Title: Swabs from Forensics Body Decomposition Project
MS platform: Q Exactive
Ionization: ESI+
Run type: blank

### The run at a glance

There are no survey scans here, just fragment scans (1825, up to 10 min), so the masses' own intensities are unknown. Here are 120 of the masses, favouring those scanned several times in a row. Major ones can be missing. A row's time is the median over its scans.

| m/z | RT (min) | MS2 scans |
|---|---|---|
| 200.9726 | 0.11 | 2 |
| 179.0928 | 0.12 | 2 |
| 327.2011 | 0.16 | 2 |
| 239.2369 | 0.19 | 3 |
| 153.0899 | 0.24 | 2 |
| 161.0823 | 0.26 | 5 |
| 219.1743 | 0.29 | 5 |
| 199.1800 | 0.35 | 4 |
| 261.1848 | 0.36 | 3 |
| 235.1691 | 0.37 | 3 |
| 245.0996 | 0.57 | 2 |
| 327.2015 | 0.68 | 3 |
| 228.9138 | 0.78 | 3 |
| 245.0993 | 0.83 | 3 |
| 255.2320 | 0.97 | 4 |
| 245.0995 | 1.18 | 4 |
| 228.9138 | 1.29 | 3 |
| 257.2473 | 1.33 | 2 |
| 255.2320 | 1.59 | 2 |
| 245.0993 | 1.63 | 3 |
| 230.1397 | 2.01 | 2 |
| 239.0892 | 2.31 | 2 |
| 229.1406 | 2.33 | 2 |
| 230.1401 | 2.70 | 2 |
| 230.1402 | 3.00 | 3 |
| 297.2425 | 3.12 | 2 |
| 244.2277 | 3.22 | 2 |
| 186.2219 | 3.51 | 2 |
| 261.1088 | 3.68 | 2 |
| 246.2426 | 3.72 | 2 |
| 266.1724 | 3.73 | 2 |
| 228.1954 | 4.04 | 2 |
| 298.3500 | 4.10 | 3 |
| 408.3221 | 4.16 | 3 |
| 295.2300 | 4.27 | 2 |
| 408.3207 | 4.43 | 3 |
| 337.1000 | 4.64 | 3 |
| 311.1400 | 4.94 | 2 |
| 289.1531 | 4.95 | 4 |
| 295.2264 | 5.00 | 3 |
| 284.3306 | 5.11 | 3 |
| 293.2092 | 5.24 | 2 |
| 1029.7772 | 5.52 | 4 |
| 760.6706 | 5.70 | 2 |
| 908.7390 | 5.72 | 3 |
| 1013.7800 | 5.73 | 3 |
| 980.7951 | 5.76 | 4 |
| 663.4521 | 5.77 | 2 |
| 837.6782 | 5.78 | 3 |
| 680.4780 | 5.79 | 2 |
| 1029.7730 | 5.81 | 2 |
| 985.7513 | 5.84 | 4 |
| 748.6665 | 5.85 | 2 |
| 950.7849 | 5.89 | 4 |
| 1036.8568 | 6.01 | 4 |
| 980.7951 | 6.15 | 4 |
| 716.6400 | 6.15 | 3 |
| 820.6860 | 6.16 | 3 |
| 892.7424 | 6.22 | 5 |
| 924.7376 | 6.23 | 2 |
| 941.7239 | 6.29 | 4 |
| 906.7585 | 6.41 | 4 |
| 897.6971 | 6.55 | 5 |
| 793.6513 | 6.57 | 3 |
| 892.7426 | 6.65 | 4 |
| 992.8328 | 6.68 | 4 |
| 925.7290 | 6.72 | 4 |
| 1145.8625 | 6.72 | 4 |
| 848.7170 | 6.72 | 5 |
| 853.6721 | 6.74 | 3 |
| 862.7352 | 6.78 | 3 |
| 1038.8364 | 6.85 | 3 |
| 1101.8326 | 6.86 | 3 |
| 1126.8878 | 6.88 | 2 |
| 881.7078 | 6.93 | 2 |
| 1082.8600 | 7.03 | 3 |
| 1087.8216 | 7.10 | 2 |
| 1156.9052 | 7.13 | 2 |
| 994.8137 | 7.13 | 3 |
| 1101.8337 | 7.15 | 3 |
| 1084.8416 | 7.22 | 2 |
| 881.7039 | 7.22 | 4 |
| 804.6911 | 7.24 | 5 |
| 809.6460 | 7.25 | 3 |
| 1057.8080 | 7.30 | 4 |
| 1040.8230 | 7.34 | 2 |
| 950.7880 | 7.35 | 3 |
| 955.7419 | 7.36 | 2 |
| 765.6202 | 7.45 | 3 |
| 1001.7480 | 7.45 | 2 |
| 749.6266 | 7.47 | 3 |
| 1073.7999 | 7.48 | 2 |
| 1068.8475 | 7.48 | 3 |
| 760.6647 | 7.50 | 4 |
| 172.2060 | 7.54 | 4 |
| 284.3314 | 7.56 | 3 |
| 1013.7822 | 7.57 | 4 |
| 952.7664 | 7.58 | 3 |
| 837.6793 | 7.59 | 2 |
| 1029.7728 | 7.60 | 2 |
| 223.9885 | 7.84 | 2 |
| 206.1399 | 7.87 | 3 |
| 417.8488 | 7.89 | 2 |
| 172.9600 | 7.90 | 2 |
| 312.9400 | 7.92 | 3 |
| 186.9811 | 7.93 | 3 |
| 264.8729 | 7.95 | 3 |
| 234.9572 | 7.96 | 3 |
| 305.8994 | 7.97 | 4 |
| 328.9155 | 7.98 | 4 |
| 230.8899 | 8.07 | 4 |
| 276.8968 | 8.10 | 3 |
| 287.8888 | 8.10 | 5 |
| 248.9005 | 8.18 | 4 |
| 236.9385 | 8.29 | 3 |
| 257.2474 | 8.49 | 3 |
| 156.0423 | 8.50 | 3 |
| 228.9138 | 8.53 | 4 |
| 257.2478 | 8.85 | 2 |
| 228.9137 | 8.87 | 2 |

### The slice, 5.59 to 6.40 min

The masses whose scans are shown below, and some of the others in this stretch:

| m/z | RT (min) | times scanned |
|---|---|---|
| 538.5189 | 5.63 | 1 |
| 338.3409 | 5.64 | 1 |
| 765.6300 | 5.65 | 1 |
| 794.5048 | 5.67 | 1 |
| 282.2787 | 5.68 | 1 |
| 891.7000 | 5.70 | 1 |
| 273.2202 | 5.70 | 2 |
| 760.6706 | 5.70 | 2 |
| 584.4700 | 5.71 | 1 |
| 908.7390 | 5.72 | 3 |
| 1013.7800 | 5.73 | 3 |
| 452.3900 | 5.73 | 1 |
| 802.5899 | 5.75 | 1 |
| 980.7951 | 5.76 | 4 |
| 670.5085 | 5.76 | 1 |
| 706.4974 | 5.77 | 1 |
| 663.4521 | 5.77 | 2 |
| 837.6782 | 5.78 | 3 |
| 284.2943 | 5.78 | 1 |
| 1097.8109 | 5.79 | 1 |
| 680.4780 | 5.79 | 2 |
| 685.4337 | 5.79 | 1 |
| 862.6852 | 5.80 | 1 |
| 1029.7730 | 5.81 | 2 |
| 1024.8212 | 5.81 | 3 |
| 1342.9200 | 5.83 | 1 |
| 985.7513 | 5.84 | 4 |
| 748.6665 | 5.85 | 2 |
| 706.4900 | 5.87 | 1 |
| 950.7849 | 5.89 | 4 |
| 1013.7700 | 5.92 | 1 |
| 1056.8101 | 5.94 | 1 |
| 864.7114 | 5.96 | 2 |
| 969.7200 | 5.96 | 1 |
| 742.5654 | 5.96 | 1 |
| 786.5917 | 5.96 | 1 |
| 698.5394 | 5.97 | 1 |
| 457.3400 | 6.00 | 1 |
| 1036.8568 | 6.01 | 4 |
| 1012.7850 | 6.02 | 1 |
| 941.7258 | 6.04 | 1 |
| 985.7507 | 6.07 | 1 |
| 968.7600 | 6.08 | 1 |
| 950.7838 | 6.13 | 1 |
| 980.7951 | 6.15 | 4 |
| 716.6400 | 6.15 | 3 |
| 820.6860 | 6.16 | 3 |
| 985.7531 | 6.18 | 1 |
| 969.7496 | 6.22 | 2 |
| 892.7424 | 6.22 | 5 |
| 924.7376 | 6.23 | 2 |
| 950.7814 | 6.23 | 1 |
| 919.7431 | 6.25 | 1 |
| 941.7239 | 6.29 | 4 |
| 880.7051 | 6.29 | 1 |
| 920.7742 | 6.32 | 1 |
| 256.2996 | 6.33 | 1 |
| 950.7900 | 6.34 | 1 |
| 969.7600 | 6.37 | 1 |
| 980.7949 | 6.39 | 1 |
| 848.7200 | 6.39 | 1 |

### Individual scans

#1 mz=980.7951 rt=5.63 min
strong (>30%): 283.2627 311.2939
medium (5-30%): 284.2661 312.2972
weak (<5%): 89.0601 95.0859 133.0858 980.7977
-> Tentatively CCCCCCCCCCCCCCCCCC(=O)OCCOCCOCCOCCOCCOCCOCCOCCOCCOCCOC(=O)CCCCCCCCCCCCCCC or a related isomer (C54H106O13, [M+NH4]+). Estimated probability 0.60. Class: Glycerolipids.
Peaks:
m/z 980.7977 C54H110NO13+ (precursor)
m/z 311.2939 C20H39O2+
m/z 283.2627 C18H35O2+

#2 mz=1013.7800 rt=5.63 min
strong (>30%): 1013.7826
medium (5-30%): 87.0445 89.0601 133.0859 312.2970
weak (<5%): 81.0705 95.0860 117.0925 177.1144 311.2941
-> Small ions: 117.0925 C6H13O2+, 95.0860 C7H11+, 89.0601 C4H9O2+, 87.0445 C4H7O2+, 81.0705 C6H9+. Often a marker: 89.0601 (polyethylene glycol unit); isomers are possible.

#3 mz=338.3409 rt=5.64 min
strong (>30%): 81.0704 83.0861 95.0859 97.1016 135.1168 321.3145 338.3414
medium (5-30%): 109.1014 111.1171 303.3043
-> Likely formula C22H43NO ([M+H]+, ion C22H44NO+). Estimated probability 0.98.
Peaks:
m/z 338.3414 C22H44NO+ (precursor)
m/z 321.3145 C22H41O+ (NH3 lost)
m/z 303.3043 C22H39+ (H2O + NH3 lost)
m/z 135.1168 C10H15+
m/z 111.1171 C8H15+
m/z 109.1014 C8H13+
m/z 97.1016 C7H13+
m/z 95.0859 C7H11+
m/z 83.0861 C6H11+
m/z 81.0704 C6H9+

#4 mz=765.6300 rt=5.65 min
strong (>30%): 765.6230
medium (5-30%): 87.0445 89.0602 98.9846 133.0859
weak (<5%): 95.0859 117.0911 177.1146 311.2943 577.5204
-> Small ions: 95.0859 C7H11+, 89.0602 C4H9O2+, 87.0445 C4H7O2+. Often a marker: 89.0602 (polyethylene glycol unit); isomers are possible.

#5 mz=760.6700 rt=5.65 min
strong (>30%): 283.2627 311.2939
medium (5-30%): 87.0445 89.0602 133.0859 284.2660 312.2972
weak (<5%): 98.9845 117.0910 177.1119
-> Likely CCCCCCCCCCCCCCCCCC(=O)OCCOCCOCCOCCOCCOC(=O)CCCCCCCCCCCCCCC or a close isomer (C44H86O8, [M+NH4]+). Estimated probability 0.76.
Peaks:
m/z 311.2939 C20H39O2+
m/z 283.2627 C18H35O2+
m/z 87.0445 C4H7O2+

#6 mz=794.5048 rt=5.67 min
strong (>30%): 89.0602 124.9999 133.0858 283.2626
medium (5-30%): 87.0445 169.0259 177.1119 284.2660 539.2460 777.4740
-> Small ions: 89.0602 C4H9O2+, 87.0445 C4H7O2+. Often a marker: 89.0602 (polyethylene glycol unit); isomers are possible.

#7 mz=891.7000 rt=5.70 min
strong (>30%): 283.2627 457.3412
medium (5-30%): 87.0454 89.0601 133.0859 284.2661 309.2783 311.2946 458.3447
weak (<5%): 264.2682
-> Small ions: 89.0601 C4H9O2+, 87.0454 C4H7O2+. Often a marker: 89.0601 (polyethylene glycol unit); isomers are possible.

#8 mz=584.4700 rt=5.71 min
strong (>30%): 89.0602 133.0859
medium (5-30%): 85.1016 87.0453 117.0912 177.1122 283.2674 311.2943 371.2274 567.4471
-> Tentatively CCCCCCCCCCCCCCOCCOCCOCCOCCOCCOCCOCCOCCO or a related isomer (C30H62O9, [M+NH4]+). Estimated probability 0.63.
Peaks:
m/z 567.4471 C30H63O9+ (NH3 lost)
m/z 371.2274 C16H35O9+
m/z 311.2943 C20H39O2+
m/z 177.1122 C8H17O4+
m/z 133.0859 C6H13O3+
m/z 117.0912 C6H13O2+
m/z 89.0602 C4H9O2+
m/z 87.0453 C4H7O2+
m/z 85.1016 C6H13+

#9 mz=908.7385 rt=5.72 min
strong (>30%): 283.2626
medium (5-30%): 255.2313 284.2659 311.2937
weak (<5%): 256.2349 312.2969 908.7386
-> Likely formula C50H98O12 ([M+NH4]+, ion C50H102NO12+). Estimated probability 0.83.
Peaks:
m/z 908.7386 C50H102NO12+ (precursor)
m/z 311.2937 C20H39O2+
m/z 283.2626 C18H35O2+
m/z 255.2313 C16H31O2+
Possible structures for C50H98O12 [M+NH4]+ (probability):
CCCCCCCCCCCCCCCC(=O)OCCOCCOCCOCCOCCOCCOCCOCCOCCOC(=O)CCCCCCCCCCCCCCC 30%
none of these 70%

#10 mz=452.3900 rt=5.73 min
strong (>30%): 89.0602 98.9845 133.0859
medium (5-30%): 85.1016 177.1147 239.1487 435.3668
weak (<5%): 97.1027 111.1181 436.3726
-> Likely formula C24H50O6 ([M+NH4]+, ion C24H54NO6+). Estimated probability 0.98. Class: Organooxygen compounds.
Peaks:
m/z 435.3668 C24H51O6+ (NH3 lost)
m/z 239.1487 C10H23O6+
m/z 97.1027 C7H13+
m/z 85.1016 C6H13+
Possible structures for C24H50O6 [M+NH4]+ (probability):
CCCCCCCCCCCCCCOCCOCCOCCOCCOCCO 35%
none of these 65%

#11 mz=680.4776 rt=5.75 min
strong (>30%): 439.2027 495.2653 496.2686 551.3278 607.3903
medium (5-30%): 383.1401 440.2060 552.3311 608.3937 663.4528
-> Likely Tris(2,4-di-tert-butylphenyl)phosphate, CC(C)(C)c1ccc(OP(=O)(Oc2ccc(C(C)(C)C)cc2C(C)(C)C)Oc2ccc(C(C)(C)C)cc2C(C)(C)C)c(C(C)(C)C)c1 (C42H63O4P, [M+NH4]+). Estimated probability 0.78.
Peaks:
m/z 663.4528 C42H64O4P+ (NH3 lost)
m/z 607.3903 C38H56O4P+ (C4H11N lost)
m/z 551.3278 C34H48O4P+
m/z 495.2653 C30H40O4P+
m/z 439.2027 C26H32O4P+
m/z 383.1401 C22H24O4P+
Possible structures for C42H63O4P [M+NH4]+ (probability):
Tris(2,4-di-tert-butylphenyl)phosphate, CC(C)(C)c1ccc(OP(=O)(Oc2ccc(C(C)(C)C)cc2C(C)(C)C)Oc2ccc(C(C)(C)C)cc2C(C)(C)C)c(C(C)(C)C)c1 78%
none of these 22%

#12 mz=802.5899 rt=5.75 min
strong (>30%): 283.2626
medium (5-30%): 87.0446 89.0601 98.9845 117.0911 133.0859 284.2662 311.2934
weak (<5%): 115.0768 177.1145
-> Likely CCCCCCCCCCCCCCCC(=O)OCCOCCOCCOCCOCCOCCOCCOCCOCCOCCOCCOCCO or a close isomer (C40H80O14, [M+NH4]+). Estimated probability 0.71.
Peaks:
m/z 311.2934 C20H39O2+
m/z 283.2626 C18H35O2+
m/z 133.0859 C6H13O3+
m/z 117.0911 C6H13O2+
m/z 89.0601 C4H9O2+
m/z 87.0446 C4H7O2+

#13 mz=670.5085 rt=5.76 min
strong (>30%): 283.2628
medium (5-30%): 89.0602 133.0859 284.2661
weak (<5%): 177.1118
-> Likely CCCCCCCCCCCCCCCC(=O)OCCOCCOCCOCCOCCOCCOCCOCCOCCO or a close isomer (C34H68O11, [M+NH4]+). Estimated probability 0.71.
Peaks:
m/z 283.2628 C18H35O2+
m/z 133.0859 C6H13O3+
m/z 89.0602 C4H9O2+

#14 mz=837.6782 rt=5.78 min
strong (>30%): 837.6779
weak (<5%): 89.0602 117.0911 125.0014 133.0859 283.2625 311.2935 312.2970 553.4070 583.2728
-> Small ions: 89.0602 C4H9O2+. Often a marker: 89.0602 (polyethylene glycol unit); isomers are possible.

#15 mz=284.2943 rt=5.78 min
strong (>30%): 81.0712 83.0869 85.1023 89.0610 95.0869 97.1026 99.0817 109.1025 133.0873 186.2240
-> Small ions: 99.0817 C6H11O+, 97.1026 C7H13+, 85.1023 C6H13+, 83.0869 C6H11+, 81.0712 C6H9+.

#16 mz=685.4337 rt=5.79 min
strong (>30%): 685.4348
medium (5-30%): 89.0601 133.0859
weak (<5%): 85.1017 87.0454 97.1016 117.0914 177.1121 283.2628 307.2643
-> Comes out with scan 11, and the two masses fit one molecule, C42H63O4P, as [M+NH4]+ there and [M+Na]+ here. So this ion is probably C42H63NaO4P+.

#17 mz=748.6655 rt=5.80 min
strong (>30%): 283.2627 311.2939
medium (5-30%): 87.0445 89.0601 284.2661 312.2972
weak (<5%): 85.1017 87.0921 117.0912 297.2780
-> Small ions: 89.0601 C4H9O2+, 87.0445 C4H7O2+.

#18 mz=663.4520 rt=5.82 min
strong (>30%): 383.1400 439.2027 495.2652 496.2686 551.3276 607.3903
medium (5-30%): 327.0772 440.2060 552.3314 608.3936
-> Elutes with scan 11, and the two masses fit one molecule, C42H63O4P, as [M+NH4]+ there and [M+H]+ here. Neutral formula C42H63O4P ([M+H]+); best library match Tris(2,4-di-tert-butylphenyl)phosphate, SMILES CC(C)(C)c1cc(C(C)(C)C)ccc1OP(=O)(Oc1ccc(C(C)(C)C)cc1C(C)(C)C)Oc1ccc(C(C)(C)C)cc1C(C)(C)C.
Peaks:
m/z 607.3903 C38H56O4P+ (C4H8 lost)
m/z 551.3276 C34H48O4P+
m/z 495.2652 C30H40O4P+
m/z 439.2027 C26H32O4P+
m/z 383.1400 C22H24O4P+
m/z 327.0772 C18H16O4P+

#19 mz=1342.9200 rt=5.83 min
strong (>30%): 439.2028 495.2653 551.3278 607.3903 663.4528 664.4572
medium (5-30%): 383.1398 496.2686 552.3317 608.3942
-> Comes out with scan 11, and together they fit one molecule, C42H63O4P, as [M+NH4]+ there and [2M+NH4]+ here. That would make the ion C84H130NO8P2+.

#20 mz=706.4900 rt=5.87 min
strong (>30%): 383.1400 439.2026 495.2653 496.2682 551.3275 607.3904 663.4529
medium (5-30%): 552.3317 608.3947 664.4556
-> Unassigned.

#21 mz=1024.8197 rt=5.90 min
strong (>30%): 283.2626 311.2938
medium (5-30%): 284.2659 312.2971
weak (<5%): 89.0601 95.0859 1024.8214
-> Tentative composition C56H114NO14+. Estimated probability 0.61.
Peaks:
m/z 1024.8214 C56H114NO14+ (precursor)
m/z 311.2938 C20H39O2+
m/z 283.2626 C18H35O2+
Possible structures for C56H110O14 [M+NH4]+ (probability):
CCCCCCCCCCCCCCCCCC(=O)OCCOCCOCCOCCOCCOCCOCCOCCOCCOCCOCCOC(=O)CCCCCCCCCCCCCCC 39%
none of these 61%

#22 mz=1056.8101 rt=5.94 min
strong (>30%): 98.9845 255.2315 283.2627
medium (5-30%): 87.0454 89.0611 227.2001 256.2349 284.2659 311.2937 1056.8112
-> Small ions: 89.0611 C4H9O2+, 87.0454 C4H7O2+.

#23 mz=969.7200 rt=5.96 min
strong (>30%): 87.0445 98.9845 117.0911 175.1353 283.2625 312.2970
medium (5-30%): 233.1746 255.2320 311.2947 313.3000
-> Small ions: 87.0445 C4H7O2+.

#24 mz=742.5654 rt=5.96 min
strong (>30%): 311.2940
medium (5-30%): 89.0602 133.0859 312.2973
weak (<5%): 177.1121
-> Tentatively CCCCCCCCCCCCCCCCCC(=O)OCCOCCOCCOCCOCCOCCOCCOCCOCCOCCO or a related isomer (C38H76O12, [M+NH4]+). Estimated probability 0.69.
Peaks:
m/z 311.2940 C20H39O2+
m/z 133.0859 C6H13O3+
m/z 89.0602 C4H9O2+

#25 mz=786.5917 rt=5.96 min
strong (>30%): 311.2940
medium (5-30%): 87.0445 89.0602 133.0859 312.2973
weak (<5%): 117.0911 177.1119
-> Tentatively CCCCCCCCCCCCCCCCCC(=O)OCCOCCOCCOCCOCCOCCOCCOCCOCCOCCOCCO or a related isomer (C40H80O13, [M+NH4]+). Estimated probability 0.68.
Peaks:
m/z 311.2940 C20H39O2+
m/z 133.0859 C6H13O3+
m/z 89.0602 C4H9O2+
m/z 87.0445 C4H7O2+

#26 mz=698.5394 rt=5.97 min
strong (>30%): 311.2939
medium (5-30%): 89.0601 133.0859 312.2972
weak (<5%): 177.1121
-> Likely CCCCCCCCCCCCCCCCCC(=O)OCCOCCOCCOCCOCCOCCOCCOCCOCCO or a close isomer (C36H72O11, [M+NH4]+). Estimated probability 0.74.
Peaks:
m/z 311.2939 C20H39O2+
m/z 133.0859 C6H13O3+
m/z 89.0601 C4H9O2+

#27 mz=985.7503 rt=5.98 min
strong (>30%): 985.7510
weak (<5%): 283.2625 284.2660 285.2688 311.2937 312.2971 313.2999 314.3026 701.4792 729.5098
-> This mass peaks at the same time as that of scan 1, and the two masses fit one molecule, C54H106O13, as [M+NH4]+ there and [M+Na]+ here. The ion is then C54H106NaO13+.

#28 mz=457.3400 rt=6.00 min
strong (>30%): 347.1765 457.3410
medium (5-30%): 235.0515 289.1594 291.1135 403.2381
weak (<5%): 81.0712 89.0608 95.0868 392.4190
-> Ion formula C24H51NaO4P+; adduct and structure open. This ion alone may not settle the call.

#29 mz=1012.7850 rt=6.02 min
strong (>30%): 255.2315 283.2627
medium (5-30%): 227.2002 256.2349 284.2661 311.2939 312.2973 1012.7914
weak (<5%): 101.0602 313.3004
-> Likely CCCCCCCCCCCCCCCCCC(=O)OCCOCCOCCOCCOCCOCCOCCOCCOCCOCCOCCOCCOC(=O)CCCCCCCCCCC or a close isomer (C54H106O15, [M+NH4]+). Estimated probability 0.73. Class: Glycerolipids.
Peaks:
m/z 1012.7914 C54H110NO15+ (precursor)
m/z 311.2939 C20H39O2+
m/z 283.2627 C18H35O2+
m/z 255.2315 C16H31O2+
m/z 227.2002 C14H27O2+
m/z 101.0602 C5H9O2+

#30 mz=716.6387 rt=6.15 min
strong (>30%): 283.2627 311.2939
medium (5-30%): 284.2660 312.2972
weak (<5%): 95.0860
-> Likely CCCCCCCCCCCCCCCCCC(=O)OCCOCCOCCOCCOC(=O)CCCCCCCCCCCCCCC or a close isomer (C42H82O7, [M+NH4]+). Estimated probability 0.79.
Peaks:
m/z 311.2939 C20H39O2+
m/z 283.2627 C18H35O2+

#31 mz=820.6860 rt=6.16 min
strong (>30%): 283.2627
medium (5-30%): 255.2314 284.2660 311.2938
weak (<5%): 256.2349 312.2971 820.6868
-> Tentatively CCCCCCCCCCCCCCCC(=O)OCCOCCOCCOCCOCCOCCOCCOC(=O)CCCCCCCCCCCCCCC or a related isomer (C46H90O10, [M+NH4]+). Estimated probability 0.54.
Peaks:
m/z 820.6868 C46H94NO10+ (precursor)
m/z 311.2938 C20H39O2+
m/z 283.2627 C18H35O2+
m/z 255.2314 C16H31O2+

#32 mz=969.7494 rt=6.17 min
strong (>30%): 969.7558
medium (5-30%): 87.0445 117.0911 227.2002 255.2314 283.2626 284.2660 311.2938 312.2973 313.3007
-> Small ions: 87.0445 C4H7O2+.

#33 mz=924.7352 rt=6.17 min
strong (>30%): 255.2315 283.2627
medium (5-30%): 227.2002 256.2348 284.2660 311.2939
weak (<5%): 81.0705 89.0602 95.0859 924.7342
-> Tentative composition C50H102NO13+. Estimated probability 0.69.
Peaks:
m/z 924.7342 C50H102NO13+ (precursor)
m/z 311.2939 C20H39O2+
m/z 283.2627 C18H35O2+
m/z 255.2315 C16H31O2+
m/z 227.2002 C14H27O2+
Possible structures for C50H98O13 [M+NH4]+ (probability):
CCCCCCCCCCCCCCCC(=O)OCCOCCOCCOCCOCCOCCOCCOCCOCCOCCOC(=O)CCCCCCCCCCCCC (in silico) 19%
none of these 81%

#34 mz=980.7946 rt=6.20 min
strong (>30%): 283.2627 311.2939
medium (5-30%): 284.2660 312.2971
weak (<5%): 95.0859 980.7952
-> Tentatively CCCCCCCCCCCCCCCCCC(=O)OCCOCCOCCOCCOCCOCCOCCOCCOCCOCCOC(=O)CCCCCCCCCCCCCCC or a related isomer (C54H106O13, [M+NH4]+). Estimated probability 0.60.
Peaks:
m/z 980.7952 C54H110NO13+ (precursor)
m/z 311.2939 C20H39O2+
m/z 283.2627 C18H35O2+

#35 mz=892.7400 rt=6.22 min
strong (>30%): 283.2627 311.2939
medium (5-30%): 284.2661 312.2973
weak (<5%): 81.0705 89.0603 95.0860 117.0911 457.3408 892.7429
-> Likely CCCCCCCCCCCCCCCCCC(=O)OCCOCCOCCOCCOCCOCCOCCOCCOC(=O)CCCCCCCCCCCCCCC or a close isomer (C50H98O11, [M+NH4]+). Estimated probability 0.75. Class: Glycerolipids.
Peaks:
m/z 892.7429 C50H102NO11+ (precursor)
m/z 311.2939 C20H39O2+
m/z 283.2627 C18H35O2+

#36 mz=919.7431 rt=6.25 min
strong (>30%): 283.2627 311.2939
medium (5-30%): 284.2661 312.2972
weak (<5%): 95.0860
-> Tentative composition C52H103O12+. This ion alone may not settle the call. Estimated probability 0.77.
Peaks:
m/z 311.2939 C20H39O2+
m/z 283.2627 C18H35O2+

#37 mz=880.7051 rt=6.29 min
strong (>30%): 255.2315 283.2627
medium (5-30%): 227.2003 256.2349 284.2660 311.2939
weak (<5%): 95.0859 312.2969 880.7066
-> Tentatively CCCCCCCCCCCCCCCCCC(=O)OCCOCCOCCOCCOCCOCCOCCOCCOCCOC(=O)CCCCCCCCCCC or a related isomer (C48H94O12, [M+NH4]+). Estimated probability 0.52.
Peaks:
m/z 880.7066 C48H98NO12+ (precursor)
m/z 311.2939 C20H39O2+
m/z 283.2627 C18H35O2+
m/z 255.2315 C16H31O2+
m/z 227.2003 C14H27O2+

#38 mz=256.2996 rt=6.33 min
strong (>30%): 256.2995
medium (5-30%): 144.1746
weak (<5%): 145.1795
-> Ion formula C17H38N+; adduct and structure open. Estimated probability 1.00.
Peaks:
m/z 256.2995 C17H38N+ (precursor)
m/z 144.1746 C9H22N+

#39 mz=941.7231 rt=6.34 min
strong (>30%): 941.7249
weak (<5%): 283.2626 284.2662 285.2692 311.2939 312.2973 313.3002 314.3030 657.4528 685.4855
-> Tentative composition C52H102NaO12+.

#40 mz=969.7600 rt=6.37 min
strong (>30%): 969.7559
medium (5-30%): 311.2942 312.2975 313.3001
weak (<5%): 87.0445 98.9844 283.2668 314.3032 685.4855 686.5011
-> Small ions: 87.0445 C4H7O2+.

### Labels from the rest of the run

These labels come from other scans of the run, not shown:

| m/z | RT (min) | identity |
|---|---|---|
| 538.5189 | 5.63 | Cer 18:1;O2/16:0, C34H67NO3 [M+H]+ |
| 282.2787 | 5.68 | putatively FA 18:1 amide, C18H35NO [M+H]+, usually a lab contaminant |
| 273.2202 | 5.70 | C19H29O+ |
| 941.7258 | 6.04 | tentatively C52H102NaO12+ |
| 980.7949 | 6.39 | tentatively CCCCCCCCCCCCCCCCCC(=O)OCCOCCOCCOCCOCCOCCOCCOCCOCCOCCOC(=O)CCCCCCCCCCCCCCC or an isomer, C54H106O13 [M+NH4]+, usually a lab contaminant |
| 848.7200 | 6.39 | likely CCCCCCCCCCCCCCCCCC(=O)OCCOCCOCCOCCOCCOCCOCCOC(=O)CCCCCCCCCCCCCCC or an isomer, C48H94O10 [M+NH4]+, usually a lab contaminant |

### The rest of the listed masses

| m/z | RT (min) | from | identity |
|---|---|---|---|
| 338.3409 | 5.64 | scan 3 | probably C22H43NO [M+H]+ |
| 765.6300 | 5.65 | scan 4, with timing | probably [M+Na]+ of the molecule that gives 760.6706 (C44H86O8), usually a lab contaminant |
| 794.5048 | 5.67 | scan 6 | unlabelled |
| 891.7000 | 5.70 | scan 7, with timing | probably [2M+Na]+ of the molecule that gives 452.3900 (C24H50O6) |
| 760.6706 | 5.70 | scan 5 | likely CCCCCCCCCCCCCCCCCC(=O)OCCOCCOCCOCCOCCOC(=O)CCCCCCCCCCCCCCC or an isomer, C44H86O8 [M+NH4]+, usually a lab contaminant |
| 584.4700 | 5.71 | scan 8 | tentatively CCCCCCCCCCCCCCOCCOCCOCCOCCOCCOCCOCCOCCO or an isomer, C30H62O9 [M+NH4]+, usually a lab contaminant |
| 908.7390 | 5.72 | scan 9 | probably C50H98O12 [M+NH4]+ |
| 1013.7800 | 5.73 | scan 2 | unlabelled |
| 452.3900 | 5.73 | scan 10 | probably C24H50O6 [M+NH4]+ |
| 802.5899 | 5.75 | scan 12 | likely CCCCCCCCCCCCCCCC(=O)OCCOCCOCCOCCOCCOCCOCCOCCOCCOCCOCCOCCO or an isomer, C40H80O14 [M+NH4]+, usually a lab contaminant |
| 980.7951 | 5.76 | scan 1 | tentatively CCCCCCCCCCCCCCCCCC(=O)OCCOCCOCCOCCOCCOCCOCCOCCOCCOCCOC(=O)CCCCCCCCCCCCCCC or an isomer, C54H106O13 [M+NH4]+, usually a lab contaminant |
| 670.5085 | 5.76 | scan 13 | likely CCCCCCCCCCCCCCCC(=O)OCCOCCOCCOCCOCCOCCOCCOCCOCCO or an isomer, C34H68O11 [M+NH4]+, usually a lab contaminant |
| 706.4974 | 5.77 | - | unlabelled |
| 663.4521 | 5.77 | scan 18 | putatively Tris(2,4-di-tert-butylphenyl)phosphate, C42H63O4P [M+H]+, usually a lab contaminant |
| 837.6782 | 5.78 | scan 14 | unlabelled |
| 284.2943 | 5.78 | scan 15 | unlabelled |
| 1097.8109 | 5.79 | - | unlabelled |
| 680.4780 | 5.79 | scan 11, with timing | probably [M+NH4]+ of the molecule that gives 663.4521 (putatively Tris(2,4-di-tert-butylphenyl)phosphate), usually a lab contaminant |
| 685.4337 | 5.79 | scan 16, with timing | probably [M+Na]+ of the molecule that gives 663.4521 (putatively Tris(2,4-di-tert-butylphenyl)phosphate), usually a lab contaminant |
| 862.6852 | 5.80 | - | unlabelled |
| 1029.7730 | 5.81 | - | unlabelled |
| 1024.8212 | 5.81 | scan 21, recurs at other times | tentatively C56H114NO14+ (perhaps background, or a peak's tail) |
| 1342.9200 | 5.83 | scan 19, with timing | probably [2M+NH4]+ of the molecule that gives 663.4521 (putatively Tris(2,4-di-tert-butylphenyl)phosphate), usually a lab contaminant |
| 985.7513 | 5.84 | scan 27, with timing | probably [M+Na]+ of the molecule that gives 980.7951 (C54H106O13), usually a lab contaminant |
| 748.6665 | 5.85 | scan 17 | unlabelled |
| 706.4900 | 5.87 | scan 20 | unlabelled |
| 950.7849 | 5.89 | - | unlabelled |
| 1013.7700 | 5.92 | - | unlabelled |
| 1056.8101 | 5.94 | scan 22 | unlabelled |
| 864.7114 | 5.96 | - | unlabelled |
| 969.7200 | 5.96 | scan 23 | unlabelled |
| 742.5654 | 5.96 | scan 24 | tentatively CCCCCCCCCCCCCCCCCC(=O)OCCOCCOCCOCCOCCOCCOCCOCCOCCOCCO or an isomer, C38H76O12 [M+NH4]+, usually a lab contaminant |
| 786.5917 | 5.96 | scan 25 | tentatively CCCCCCCCCCCCCCCCCC(=O)OCCOCCOCCOCCOCCOCCOCCOCCOCCOCCOCCO or an isomer, C40H80O13 [M+NH4]+, usually a lab contaminant |
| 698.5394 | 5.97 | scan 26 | likely CCCCCCCCCCCCCCCCCC(=O)OCCOCCOCCOCCOCCOCCOCCOCCOCCO or an isomer, C36H72O11 [M+NH4]+, usually a lab contaminant |
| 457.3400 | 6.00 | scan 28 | probably C24H51NaO4P+ |
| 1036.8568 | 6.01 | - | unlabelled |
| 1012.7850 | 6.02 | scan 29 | likely CCCCCCCCCCCCCCCCCC(=O)OCCOCCOCCOCCOCCOCCOCCOCCOCCOCCOCCOCCOC(=O)CCCCCCCCCCC or an isomer, C54H106O15 [M+NH4]+, usually a lab contaminant |
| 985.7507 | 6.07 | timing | probably [M+Na]+ of the molecule that gives 980.7951 (C54H106O13), usually a lab contaminant |
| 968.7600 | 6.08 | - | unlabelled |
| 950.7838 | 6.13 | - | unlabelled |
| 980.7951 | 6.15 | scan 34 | tentatively CCCCCCCCCCCCCCCCCC(=O)OCCOCCOCCOCCOCCOCCOCCOCCOCCOCCOC(=O)CCCCCCCCCCCCCCC or an isomer, C54H106O13 [M+NH4]+, usually a lab contaminant |
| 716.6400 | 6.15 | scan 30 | likely CCCCCCCCCCCCCCCCCC(=O)OCCOCCOCCOCCOC(=O)CCCCCCCCCCCCCCC or an isomer, C42H82O7 [M+NH4]+, usually a lab contaminant |
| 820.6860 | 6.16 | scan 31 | tentatively CCCCCCCCCCCCCCCC(=O)OCCOCCOCCOCCOCCOCCOCCOC(=O)CCCCCCCCCCCCCCC or an isomer, C46H90O10 [M+NH4]+, usually a lab contaminant |
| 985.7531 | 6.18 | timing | probably [M+Na]+ of the molecule that gives 980.7951 (C54H106O13), usually a lab contaminant |
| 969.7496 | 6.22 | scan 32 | unlabelled |
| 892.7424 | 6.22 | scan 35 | likely CCCCCCCCCCCCCCCCCC(=O)OCCOCCOCCOCCOCCOCCOCCOCCOC(=O)CCCCCCCCCCCCCCC or an isomer, C50H98O11 [M+NH4]+, usually a lab contaminant |
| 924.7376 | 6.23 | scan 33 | tentatively C50H102NO13+ |
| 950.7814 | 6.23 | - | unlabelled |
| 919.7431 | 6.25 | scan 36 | tentatively C52H103O12+ |
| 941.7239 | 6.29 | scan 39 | tentatively C52H102NaO12+ |
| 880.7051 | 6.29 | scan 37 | tentatively CCCCCCCCCCCCCCCCCC(=O)OCCOCCOCCOCCOCCOCCOCCOCCOCCOC(=O)CCCCCCCCCCC or an isomer, C48H94O12 [M+NH4]+, usually a lab contaminant |
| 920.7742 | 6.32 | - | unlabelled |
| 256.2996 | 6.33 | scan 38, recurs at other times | C17H38N+ (perhaps background, or a peak's tail) |
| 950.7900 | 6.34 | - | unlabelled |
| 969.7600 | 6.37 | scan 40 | unlabelled |

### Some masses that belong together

- At 5.70 min, 2 masses probably come from one molecule, likely CCCCCCCCCCCCCCCCCC(=O)OCCOCCOCCOCCOCCOC(=O)CCCCCCCCCCCCCCC or an isomer (C44H86O8), usually a lab contaminant: 760.6706 [M+NH4]+ and 765.6300 [M+Na]+.
- At 5.73 min, 2 masses probably come from one molecule, C24H50O6: 452.3900 [M+NH4]+ and 891.7000 [2M+Na]+.
- At 5.76 min, 2 masses probably come from one molecule, tentatively CCCCCCCCCCCCCCCCCC(=O)OCCOCCOCCOCCOCCOCCOCCOCCOCCOCCOC(=O)CCCCCCCCCCCCCCC or an isomer (C54H106O13), usually a lab contaminant: 980.7951 [M+NH4]+ and 985.7513 [M+Na]+.
- At 5.77 min, 4 masses probably come from one molecule, putatively Tris(2,4-di-tert-butylphenyl)phosphate (C42H63O4P), usually a lab contaminant: 663.4521 [M+H]+, 685.4337 [M+Na]+, 680.4780 [M+NH4]+ and 1342.9200 [2M+NH4]+.
- At 6.15 min, 3 masses probably come from one molecule, tentatively CCCCCCCCCCCCCCCCCC(=O)OCCOCCOCCOCCOCCOCCOCCOCCOCCOCCOC(=O)CCCCCCCCCCCCCCC or an isomer (C54H106O13), usually a lab contaminant: 980.7951 [M+NH4]+, 985.7507 [M+Na]+ and 985.7531 [M+Na]+.